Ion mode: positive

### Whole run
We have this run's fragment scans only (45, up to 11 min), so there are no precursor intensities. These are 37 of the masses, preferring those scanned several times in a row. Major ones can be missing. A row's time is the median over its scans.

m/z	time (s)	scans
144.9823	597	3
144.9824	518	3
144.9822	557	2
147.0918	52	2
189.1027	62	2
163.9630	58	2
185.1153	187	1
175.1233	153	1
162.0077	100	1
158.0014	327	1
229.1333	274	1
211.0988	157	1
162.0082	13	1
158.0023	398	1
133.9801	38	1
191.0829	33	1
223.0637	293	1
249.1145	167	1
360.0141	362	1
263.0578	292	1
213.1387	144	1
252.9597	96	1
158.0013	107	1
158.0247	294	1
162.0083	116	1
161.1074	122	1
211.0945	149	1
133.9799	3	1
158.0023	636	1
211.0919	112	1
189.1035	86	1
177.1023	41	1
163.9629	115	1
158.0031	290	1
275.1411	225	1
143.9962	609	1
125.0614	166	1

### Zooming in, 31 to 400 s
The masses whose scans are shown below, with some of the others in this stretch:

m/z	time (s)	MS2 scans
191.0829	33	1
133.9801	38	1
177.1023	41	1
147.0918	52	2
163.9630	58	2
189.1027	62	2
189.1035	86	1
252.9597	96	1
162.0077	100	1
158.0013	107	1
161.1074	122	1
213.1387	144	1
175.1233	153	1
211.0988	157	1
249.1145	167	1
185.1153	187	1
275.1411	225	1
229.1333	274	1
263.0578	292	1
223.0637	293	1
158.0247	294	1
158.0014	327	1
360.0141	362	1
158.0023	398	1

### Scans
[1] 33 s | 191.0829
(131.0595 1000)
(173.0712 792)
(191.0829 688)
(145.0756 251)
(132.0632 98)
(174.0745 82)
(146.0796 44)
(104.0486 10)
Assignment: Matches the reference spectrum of Procodazole. Formula C10H10N2O2, ion [M+H]+, structure O=C(O)CCc1nc2ccccc2[nH]1. Class: Organoheterocyclic compounds > Benzimidazoles.
Assigned peaks: m/z 191.0829 C10H11N2O2+ precursor | m/z 173.0712 C10H9N2O+ loss of H2O | m/z 145.0756 C9H9N2+ loss of CH2O2 | m/z 131.0595 C8H7N2+ (*Cc1nc2ccccc2[nH]1) | m/z 104.0486 C7H6N+ loss of C3H5NO2

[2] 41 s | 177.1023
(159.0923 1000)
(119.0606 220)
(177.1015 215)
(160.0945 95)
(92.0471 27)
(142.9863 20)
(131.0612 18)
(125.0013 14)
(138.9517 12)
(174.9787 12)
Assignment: C10H13N2O+; most likely C10H12N2O as [M+H]+. No structure assigned. Confidence 0.86.
Assigned peaks: m/z 177.1015 C10H13N2O+ precursor | m/z 159.0923 C10H11N2+ loss of H2O | m/z 119.0606 C7H7N2+ loss of C3H6O
Possible structures for C10H12N2O [M+H]+ (probability): 3-(1H-benzimidazol-2-yl)propan-1-ol, OCCCc1nc2ccccc2[nH]1 0.45 | none of these 0.55

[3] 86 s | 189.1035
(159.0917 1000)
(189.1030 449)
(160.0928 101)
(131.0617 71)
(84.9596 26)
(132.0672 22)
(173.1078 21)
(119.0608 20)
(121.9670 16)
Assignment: C11H13N2O+; most likely C11H12N2O as [M+H]+. No structure assigned. Confidence 0.91.
Assigned peaks: m/z 189.1030 C11H13N2O+ precursor | m/z 159.0917 C10H11N2+ loss of CH2O | m/z 131.0617 C8H7N2+ loss of C3H6O

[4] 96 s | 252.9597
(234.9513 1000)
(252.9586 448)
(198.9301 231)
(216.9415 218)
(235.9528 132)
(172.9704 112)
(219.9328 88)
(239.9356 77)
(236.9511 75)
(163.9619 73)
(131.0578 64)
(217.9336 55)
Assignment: Likely inorganic or metal-containing ion. Confidence 0.80.

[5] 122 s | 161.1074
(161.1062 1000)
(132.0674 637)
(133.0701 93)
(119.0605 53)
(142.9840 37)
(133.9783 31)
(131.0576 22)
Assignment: C10H13N2+; most likely C10H12N2 as [M+H]+. No structure assigned. Confidence 0.89.
Assigned peaks: m/z 161.1062 C10H13N2+ precursor | m/z 119.0605 C7H7N2+ loss of C3H6
Possible structures for C10H12N2 [M+H]+ (probability): 2-propyl-1H-benzimidazole, CCCc1nc2ccccc2[nH]1 0.24 | none of these 0.76

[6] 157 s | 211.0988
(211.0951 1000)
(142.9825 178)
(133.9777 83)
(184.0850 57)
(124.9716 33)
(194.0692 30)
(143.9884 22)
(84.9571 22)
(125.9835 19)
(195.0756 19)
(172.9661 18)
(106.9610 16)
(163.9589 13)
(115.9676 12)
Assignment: Tentative composition C12H11N4+. The call may need more than this one scan.

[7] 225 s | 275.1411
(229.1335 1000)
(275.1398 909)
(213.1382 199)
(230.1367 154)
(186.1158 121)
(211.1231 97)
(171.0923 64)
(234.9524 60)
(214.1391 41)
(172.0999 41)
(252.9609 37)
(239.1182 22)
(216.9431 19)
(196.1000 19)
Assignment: Tentative composition C15H19N2O3+. Confidence 0.66.
Assigned peaks: m/z 275.1398 C15H19N2O3+ precursor | m/z 229.1335 C14H17N2O+ loss of CH2O2 | m/z 213.1382 C14H17N2+ loss of CH2O3 | m/z 211.1231 C14H15N2+ loss of CH2O2 + H2O | m/z 171.0923 C11H11N2+ loss of C4H8O3

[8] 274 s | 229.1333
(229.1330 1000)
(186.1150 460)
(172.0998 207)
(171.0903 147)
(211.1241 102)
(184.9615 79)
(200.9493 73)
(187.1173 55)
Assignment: Ranked ion formulas (unconfirmed): C14H17N2O+ 0.87. The first would be C14H16N2O as [M+H]+. Assuming C14H17N2O+: peaks explained: 211.1241 C14H15N2+, 171.0903 C11H11N2+.

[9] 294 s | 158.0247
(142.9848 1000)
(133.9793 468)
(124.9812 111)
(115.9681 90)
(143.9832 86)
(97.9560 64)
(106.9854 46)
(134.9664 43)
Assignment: Likely inorganic or metal-containing ion. Confidence 0.80.

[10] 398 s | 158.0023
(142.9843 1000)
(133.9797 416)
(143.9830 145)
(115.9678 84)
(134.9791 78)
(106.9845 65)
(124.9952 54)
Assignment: Likely inorganic or metal-containing ion. Confidence 0.80.

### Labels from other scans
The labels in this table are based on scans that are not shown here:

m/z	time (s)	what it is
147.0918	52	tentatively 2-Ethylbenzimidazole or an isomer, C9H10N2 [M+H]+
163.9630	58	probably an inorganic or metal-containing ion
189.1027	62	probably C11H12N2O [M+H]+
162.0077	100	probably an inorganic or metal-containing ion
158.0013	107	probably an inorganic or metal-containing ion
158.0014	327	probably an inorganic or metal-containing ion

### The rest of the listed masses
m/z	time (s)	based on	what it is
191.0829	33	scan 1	putatively Procodazole, C10H10N2O2 [M+H]+
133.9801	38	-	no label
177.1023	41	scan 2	probably C10H12N2O [M+H]+
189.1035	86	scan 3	probably C11H12N2O [M+H]+
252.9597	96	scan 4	probably an inorganic or metal-containing ion
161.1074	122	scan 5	probably C10H12N2 [M+H]+
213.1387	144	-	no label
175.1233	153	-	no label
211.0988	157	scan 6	tentatively C12H11N4+
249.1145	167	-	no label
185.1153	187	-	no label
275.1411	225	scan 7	tentatively C15H19N2O3+
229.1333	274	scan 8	no label
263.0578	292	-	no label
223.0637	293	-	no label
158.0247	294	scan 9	probably an inorganic or metal-containing ion
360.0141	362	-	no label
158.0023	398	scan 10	probably an inorganic or metal-containing ion